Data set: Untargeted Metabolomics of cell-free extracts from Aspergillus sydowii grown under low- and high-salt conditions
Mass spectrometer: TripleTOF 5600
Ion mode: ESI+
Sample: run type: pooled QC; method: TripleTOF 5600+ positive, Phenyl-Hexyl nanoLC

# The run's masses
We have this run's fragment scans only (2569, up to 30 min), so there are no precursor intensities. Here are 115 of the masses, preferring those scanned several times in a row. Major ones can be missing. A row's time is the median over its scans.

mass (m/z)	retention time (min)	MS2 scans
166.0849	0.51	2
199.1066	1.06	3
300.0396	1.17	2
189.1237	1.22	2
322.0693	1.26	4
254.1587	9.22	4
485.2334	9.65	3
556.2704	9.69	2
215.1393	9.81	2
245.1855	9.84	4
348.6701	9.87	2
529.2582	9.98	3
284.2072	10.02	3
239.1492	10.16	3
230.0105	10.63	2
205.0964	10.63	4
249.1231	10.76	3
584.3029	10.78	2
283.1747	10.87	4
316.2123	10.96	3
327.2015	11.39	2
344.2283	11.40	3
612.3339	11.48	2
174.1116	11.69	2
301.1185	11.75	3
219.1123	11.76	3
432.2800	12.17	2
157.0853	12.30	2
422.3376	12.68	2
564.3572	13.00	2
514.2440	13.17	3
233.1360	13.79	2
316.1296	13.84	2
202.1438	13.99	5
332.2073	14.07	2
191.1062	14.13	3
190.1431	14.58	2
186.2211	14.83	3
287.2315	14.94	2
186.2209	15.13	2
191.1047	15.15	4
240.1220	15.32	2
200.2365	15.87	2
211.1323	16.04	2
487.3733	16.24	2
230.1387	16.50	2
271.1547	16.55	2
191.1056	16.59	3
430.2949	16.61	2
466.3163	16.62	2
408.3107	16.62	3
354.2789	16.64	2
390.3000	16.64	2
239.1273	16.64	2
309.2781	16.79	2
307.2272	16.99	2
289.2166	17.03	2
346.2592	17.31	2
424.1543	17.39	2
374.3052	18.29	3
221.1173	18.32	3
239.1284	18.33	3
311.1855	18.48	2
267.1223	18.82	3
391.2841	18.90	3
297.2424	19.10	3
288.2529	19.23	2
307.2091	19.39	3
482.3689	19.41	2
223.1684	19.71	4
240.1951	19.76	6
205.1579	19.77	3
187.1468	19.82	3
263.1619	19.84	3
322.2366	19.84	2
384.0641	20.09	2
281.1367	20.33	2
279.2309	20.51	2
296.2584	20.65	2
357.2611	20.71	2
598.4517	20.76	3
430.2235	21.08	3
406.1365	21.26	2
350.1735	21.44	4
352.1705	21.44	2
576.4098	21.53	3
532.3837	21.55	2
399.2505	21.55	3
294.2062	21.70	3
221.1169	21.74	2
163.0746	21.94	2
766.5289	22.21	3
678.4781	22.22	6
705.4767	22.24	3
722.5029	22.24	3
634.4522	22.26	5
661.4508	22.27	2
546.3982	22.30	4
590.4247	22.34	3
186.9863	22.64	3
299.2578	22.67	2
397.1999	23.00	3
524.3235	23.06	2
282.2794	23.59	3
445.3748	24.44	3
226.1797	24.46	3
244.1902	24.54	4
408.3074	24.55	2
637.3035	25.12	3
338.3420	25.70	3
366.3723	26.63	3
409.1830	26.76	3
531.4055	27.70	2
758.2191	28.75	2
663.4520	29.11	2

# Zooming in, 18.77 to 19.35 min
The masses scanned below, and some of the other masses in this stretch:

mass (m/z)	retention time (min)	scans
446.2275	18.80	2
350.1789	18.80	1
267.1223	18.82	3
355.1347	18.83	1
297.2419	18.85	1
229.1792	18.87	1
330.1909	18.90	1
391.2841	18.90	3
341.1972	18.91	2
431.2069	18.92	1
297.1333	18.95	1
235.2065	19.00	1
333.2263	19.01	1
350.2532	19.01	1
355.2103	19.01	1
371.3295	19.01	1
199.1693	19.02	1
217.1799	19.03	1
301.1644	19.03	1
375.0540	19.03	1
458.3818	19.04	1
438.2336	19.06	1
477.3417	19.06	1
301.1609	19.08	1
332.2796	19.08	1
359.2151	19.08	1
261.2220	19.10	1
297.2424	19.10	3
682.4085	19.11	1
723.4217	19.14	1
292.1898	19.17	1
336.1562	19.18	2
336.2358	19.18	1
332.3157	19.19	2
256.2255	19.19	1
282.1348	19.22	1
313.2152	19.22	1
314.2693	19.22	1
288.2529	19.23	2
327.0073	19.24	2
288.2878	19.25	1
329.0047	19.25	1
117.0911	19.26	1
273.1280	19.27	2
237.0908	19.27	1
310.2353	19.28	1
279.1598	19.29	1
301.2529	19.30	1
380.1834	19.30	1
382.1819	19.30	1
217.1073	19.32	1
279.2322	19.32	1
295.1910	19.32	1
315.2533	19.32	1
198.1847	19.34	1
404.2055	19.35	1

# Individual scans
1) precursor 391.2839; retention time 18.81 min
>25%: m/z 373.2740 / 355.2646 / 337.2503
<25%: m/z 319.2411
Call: Composition C24H39O4+; not identified further. Likely class: Steroids and steroid derivatives.
Fragment ions:
  319.2411: C24H31+
  337.2503: C24H33O+
  355.2646: C24H35O2+
  373.2740: C24H37O3+

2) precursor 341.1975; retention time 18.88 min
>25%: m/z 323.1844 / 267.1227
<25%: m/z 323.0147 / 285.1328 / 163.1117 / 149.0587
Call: Likely formula C18H28O6 ([M+H]+, ion C18H29O6+).
Ranked candidates for C18H28O6 [M+H]+:
  CC(C)(C)c1cc(CCC(=O)OCC(CO)(CO)CO)ccc1O (in silico): 21%
  something else: 79%
Fragment ions:
  149.0587: C9H9O2+
  163.1117: C11H15O+
  267.1227: C14H19O5+
  285.1328: C14H21O6+
  323.1844: C18H27O5+

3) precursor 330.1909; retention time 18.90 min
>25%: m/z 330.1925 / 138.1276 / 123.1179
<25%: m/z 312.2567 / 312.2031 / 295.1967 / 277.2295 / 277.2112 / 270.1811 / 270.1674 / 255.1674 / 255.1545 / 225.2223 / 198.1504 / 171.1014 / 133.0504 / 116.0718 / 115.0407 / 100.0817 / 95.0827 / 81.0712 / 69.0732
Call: Likely formula C16H27NO6 ([M+H]+, ion C16H28NO6+).
Fragment ions:
  81.0712: C6H9+
  115.0407: C5H7O3+
  116.0718: C5H10NO2+
  123.1179: C9H15+
  133.0504: C5H9O4+
  138.1276: C9H16N+
  171.1014: C9H15O3+
  198.1504: C11H20NO2+
  330.1925: C16H28NO6+ precursor

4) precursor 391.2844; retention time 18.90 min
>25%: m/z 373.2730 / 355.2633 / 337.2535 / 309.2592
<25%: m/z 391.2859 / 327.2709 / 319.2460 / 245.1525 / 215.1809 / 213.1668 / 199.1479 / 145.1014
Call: C24H38O4, seen as [M+H]+. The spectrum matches 12-Ketolithocholic acid, CC(CCC(=O)O)C1CCC2C3CCC4CC(O)CCC4(C)C3CC(=O)C12C (MSI level 2).
Fragment ions:
  145.1014: C11H13+
  199.1479: C15H19+
  215.1809: C16H23+
  245.1525: C16H21O2+
  309.2592: C23H33+
  319.2460: C24H31+
  337.2535: C24H33O+
  355.2633: C24H35O2+
  373.2730: C24H37O3+
  391.2859: C24H39O4+ precursor

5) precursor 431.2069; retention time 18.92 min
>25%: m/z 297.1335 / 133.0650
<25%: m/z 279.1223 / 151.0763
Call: Likely formula C24H30O7 ([M+H]+, ion C24H31O7+). Likely class: Benzene and substituted derivatives.
Fragment ions:
  133.0650: C9H9O+
  279.1223: C15H19O5+
  297.1335: C15H21O6+

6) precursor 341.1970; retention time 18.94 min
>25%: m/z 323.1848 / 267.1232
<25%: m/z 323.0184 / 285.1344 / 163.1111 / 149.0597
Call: Likely formula C18H28O6 ([M+H]+, ion C18H29O6+). Likely class: Benzene and substituted derivatives. This scan alone may not settle the call.
Ranked candidates for C18H28O6 [M+H]+:
  CC(C)(C)c1cc(CCC(=O)OCC(CO)(CO)CO)ccc1O (in silico): 17%
  something else: 83%
Fragment ions:
  149.0597: C9H9O2+
  163.1111: C11H15O+
  267.1232: C14H19O5+
  285.1344: C14H21O6+
  323.1848: C18H27O5+

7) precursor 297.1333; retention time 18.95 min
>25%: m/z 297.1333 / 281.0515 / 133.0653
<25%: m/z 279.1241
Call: Tentative composition C15H21O6+. May be an in-source fragment.
Fragment ions:
  133.0653: C9H9O+
  279.1241: C15H19O5+
  297.1333: C15H21O6+ precursor

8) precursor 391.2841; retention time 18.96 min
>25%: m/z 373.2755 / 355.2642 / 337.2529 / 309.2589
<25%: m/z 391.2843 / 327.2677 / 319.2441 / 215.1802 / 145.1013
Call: Level 2: 12-Ketolithocholic acid | C24H38O4 | [M+H]+ | CC(CCC(=O)O)C1CCC2C3CCC4CC(O)CCC4(C)C3CC(=O)C12C.
Fragment ions:
  145.1013: C11H13+
  215.1802: C16H23+
  309.2589: C23H33+
  319.2441: C24H31+
  327.2677: C23H35O+
  337.2529: C24H33O+
  355.2642: C24H35O2+
  373.2755: C24H37O3+
  391.2843: C24H39O4+ precursor

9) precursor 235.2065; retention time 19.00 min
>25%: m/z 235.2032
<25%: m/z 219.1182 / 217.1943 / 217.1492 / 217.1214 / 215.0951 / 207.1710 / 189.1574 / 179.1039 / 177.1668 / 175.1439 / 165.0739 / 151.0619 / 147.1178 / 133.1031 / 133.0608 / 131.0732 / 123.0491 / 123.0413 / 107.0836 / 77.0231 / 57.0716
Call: Formula candidates: C16H27O+ 0.72. Assuming C16H27O+: assigned ions: 217.1943 C16H25+, 147.1178 C11H15+, 133.1031 C10H13+, 57.0716 C4H9+.

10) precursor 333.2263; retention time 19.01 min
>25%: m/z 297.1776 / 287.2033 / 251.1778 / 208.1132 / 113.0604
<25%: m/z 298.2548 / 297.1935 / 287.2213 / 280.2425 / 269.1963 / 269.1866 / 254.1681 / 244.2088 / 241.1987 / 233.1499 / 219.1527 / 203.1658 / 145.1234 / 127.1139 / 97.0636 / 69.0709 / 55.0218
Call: Tentative composition C17H33O6+. Another ion of the same compound would help confirm this.

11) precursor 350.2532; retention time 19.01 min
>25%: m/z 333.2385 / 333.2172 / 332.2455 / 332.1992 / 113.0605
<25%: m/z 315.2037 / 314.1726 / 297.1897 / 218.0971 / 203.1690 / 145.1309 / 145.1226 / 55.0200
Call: Composition C17H36NO6+; not identified further. This scan alone may not settle the call.

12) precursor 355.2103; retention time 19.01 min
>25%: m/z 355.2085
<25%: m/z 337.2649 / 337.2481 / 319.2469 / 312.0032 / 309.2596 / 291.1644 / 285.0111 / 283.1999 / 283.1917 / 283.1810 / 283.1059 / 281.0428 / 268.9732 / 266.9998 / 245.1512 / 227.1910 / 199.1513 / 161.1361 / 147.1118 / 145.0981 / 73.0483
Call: Tentative composition C17H32NaO6+. Another ion of the same compound would help confirm this.

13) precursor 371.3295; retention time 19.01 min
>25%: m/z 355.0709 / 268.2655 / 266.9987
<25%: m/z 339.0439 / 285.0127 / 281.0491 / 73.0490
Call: Tentative composition C21H43N2O3+. Some main peaks are unassigned, so the spectrum may be mixed.

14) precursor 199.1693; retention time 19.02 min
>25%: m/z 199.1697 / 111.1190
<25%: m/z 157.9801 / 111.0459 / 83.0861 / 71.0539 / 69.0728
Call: Composition C12H23O2+; not identified further. Another ion of the same compound would help confirm this. Some main peaks are unassigned, so the spectrum may be mixed.

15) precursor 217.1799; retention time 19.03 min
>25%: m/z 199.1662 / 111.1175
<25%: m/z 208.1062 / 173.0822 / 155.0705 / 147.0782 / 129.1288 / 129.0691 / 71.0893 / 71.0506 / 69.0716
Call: Likely formula C12H24O3 ([M+H]+, ion C12H25O3+).
Ranked candidates for C12H24O3 [M+H]+:
  CC(C)C(=O)OCC(C)(C)C(O)C(C)C: 20%
  3-hydroxy-2,4,4-trimethylpentyl 2-methylpropanoate, CC(C)C(=O)OCC(C)C(O)C(C)(C)C: 3%
  Propanoic acid, 2-methyl-, 2-ethyl-3-hydroxyhexyl ester, CCCC(O)C(CC)COC(=O)C(C)C: 3%
  something else: 74%
Fragment ions:
  69.0716: C5H9+
  111.1175: C8H15+
  129.1288: C8H17O+

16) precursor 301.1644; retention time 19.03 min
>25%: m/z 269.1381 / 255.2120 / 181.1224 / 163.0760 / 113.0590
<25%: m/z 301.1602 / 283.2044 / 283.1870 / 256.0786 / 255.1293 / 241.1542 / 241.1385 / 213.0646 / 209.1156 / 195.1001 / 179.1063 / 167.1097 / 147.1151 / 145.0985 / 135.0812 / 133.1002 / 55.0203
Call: Tentative composition C15H25O6+. Another ion of the same compound would help confirm this.
Fragment ions:
  113.0590: C6H9O2+
  133.1002: C10H13+
  135.0812: C9H11O+
  163.0760: C10H11O2+
  179.1063: C11H15O2+
  181.1224: C11H17O2+
  195.1001: C11H15O3+
  209.1156: C12H17O3+
  269.1381: C14H21O5+

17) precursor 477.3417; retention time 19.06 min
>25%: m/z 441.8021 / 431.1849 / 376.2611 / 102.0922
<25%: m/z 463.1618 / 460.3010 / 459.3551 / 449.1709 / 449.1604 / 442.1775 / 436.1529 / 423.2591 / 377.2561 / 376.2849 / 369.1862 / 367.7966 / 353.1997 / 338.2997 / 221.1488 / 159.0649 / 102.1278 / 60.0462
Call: Small ions: 102.1278 C6H16N+, 60.0462 C2H6NO+.

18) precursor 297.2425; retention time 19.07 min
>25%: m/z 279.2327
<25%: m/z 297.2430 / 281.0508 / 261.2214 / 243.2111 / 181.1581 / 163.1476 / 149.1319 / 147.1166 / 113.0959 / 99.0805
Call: Composition C18H33O3+; not identified further.
Fragment ions:
  99.0805: C6H11O+
  113.0959: C7H13O+
  147.1166: C11H15+
  163.1476: C12H19+
  243.2111: C18H27+
  261.2214: C18H29O+
  279.2327: C18H31O2+
  297.2430: C18H33O3+ precursor

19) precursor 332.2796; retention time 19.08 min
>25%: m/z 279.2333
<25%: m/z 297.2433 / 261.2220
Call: Likely formula C18H34O4 ([M+NH4]+, ion C18H38NO4+).
Fragment ions:
  261.2220: C18H29O+
  279.2333: C18H31O2+
  297.2433: C18H33O3+

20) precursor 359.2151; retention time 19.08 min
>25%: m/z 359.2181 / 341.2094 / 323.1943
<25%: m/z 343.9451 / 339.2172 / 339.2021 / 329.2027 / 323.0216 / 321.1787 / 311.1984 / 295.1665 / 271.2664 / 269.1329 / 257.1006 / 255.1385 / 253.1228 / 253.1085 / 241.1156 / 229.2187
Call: Elutes with scan 19, and the two masses fit one molecule, C18H34O4, as [M+NH4]+ there and [M+2Na-H]+ here. Without that clue: Tentative composition C20H32NaO4+. This scan alone may not settle the call.

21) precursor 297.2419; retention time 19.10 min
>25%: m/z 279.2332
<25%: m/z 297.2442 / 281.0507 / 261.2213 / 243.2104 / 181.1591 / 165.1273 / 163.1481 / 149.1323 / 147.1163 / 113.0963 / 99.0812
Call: Appears at about the same time as scan 19, and the two masses fit one molecule, C18H34O4, as [M+NH4]+ there and [M+H-H2O]+ here. That would make the ion C18H33O3+.
Fragment ions:
  99.0812: C6H11O+
  113.0963: C7H13O+
  147.1163: C11H15+
  149.1323: C11H17+
  243.2104: C18H27+
  261.2213: C18H29O+
  279.2332: C18H31O2+
  297.2442: C18H33O3+ precursor

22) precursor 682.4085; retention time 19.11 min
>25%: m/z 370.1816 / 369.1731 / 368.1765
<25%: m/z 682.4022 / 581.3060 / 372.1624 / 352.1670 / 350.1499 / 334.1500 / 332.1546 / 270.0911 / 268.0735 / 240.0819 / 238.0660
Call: Formula candidates: C36H61NO9P+ 0.22.

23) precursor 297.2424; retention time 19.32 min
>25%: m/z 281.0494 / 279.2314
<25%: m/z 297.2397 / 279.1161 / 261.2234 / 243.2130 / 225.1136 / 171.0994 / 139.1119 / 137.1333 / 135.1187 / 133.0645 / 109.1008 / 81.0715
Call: This mass peaks at the same time as that of scan 19, and the two masses fit one molecule, C18H34O4, as [M+NH4]+ there and [M+H-H2O]+ here. So this ion is probably C18H33O3+.
Fragment ions:
  133.0645: C9H9O+
  137.1333: C10H17+
  243.2130: C18H27+
  261.2234: C18H29O+
  279.2314: C18H31O2+
  297.2397: C18H33O3+ precursor

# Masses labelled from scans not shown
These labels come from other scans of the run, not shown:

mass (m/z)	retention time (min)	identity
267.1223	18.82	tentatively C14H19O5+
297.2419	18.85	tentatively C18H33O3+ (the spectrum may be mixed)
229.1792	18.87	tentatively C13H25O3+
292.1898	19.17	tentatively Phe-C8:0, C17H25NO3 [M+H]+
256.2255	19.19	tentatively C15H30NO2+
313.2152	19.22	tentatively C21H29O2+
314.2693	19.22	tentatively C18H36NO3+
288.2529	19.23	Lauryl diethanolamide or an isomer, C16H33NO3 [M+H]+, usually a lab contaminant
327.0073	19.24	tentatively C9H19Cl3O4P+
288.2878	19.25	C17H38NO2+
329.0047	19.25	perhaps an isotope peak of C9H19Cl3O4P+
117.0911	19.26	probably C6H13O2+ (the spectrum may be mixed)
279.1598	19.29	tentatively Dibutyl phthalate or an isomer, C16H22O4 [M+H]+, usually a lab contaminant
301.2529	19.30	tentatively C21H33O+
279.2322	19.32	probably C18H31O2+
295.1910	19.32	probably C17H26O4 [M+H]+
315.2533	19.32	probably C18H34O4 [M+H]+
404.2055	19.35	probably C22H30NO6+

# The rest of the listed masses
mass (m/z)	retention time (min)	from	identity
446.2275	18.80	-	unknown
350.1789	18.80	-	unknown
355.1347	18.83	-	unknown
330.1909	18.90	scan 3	probably C16H27NO6 [M+H]+
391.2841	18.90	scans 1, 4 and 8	putatively 12-Ketolithocholic acid, C24H38O4 [M+H]+
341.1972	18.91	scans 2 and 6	probably C18H28O6 [M+H]+
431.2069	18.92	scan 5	probably C24H30O7 [M+H]+
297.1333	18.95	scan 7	tentatively C15H21O6+
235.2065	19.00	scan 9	unknown
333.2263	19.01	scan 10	tentatively C17H33O6+
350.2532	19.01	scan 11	probably C17H36NO6+
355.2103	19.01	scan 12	tentatively C17H32NaO6+
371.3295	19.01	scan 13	tentatively C21H43N2O3+ (the spectrum may be mixed)
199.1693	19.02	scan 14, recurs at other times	probably C12H23O2+ (the spectrum may be mixed) (perhaps background, or a peak's tail)
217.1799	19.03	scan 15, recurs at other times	probably C12H24O3 [M+H]+ (perhaps background, or a peak's tail)
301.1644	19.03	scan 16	tentatively C15H25O6+
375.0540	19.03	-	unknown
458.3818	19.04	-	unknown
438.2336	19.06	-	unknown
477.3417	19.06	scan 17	unknown
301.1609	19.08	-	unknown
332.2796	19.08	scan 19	probably C18H34O4 [M+NH4]+
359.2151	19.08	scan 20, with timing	tentatively C20H32NaO4+, though it may just be [M+2Na-H]+ of the molecule that gives 332.2796 (C18H34O4)
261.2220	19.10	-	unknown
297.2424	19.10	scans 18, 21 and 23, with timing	probably [M+H-H2O]+ of the molecule that gives 332.2796 (C18H34O4)
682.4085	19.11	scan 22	unknown
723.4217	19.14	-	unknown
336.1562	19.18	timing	probably [M+2Na-H]+ of the molecule that gives 292.1898 (tentatively Phe-C8:0)
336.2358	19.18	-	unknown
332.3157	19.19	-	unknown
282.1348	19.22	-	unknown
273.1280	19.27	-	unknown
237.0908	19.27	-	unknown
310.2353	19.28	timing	probably [M+Na]+ of the molecule that gives 288.2529 (Lauryl diethanolamide or an isomer), usually a lab contaminant
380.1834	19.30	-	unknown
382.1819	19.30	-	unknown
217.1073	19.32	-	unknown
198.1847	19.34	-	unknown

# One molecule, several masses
- At 19.08 min, 2 masses probably come from one molecule, C18H34O4: 332.2796 [M+NH4]+ and 297.2424 [M+H-H2O]+.
- At 19.17 min, 2 masses probably come from one molecule, tentatively Phe-C8:0 (C17H25NO3): 292.1898 [M+H]+ and 336.1562 [M+2Na-H]+.
- At 19.23 min, 2 masses probably come from one molecule, Lauryl diethanolamide or an isomer (C16H33NO3), usually a lab contaminant: 288.2529 [M+H]+ and 310.2353 [M+Na]+.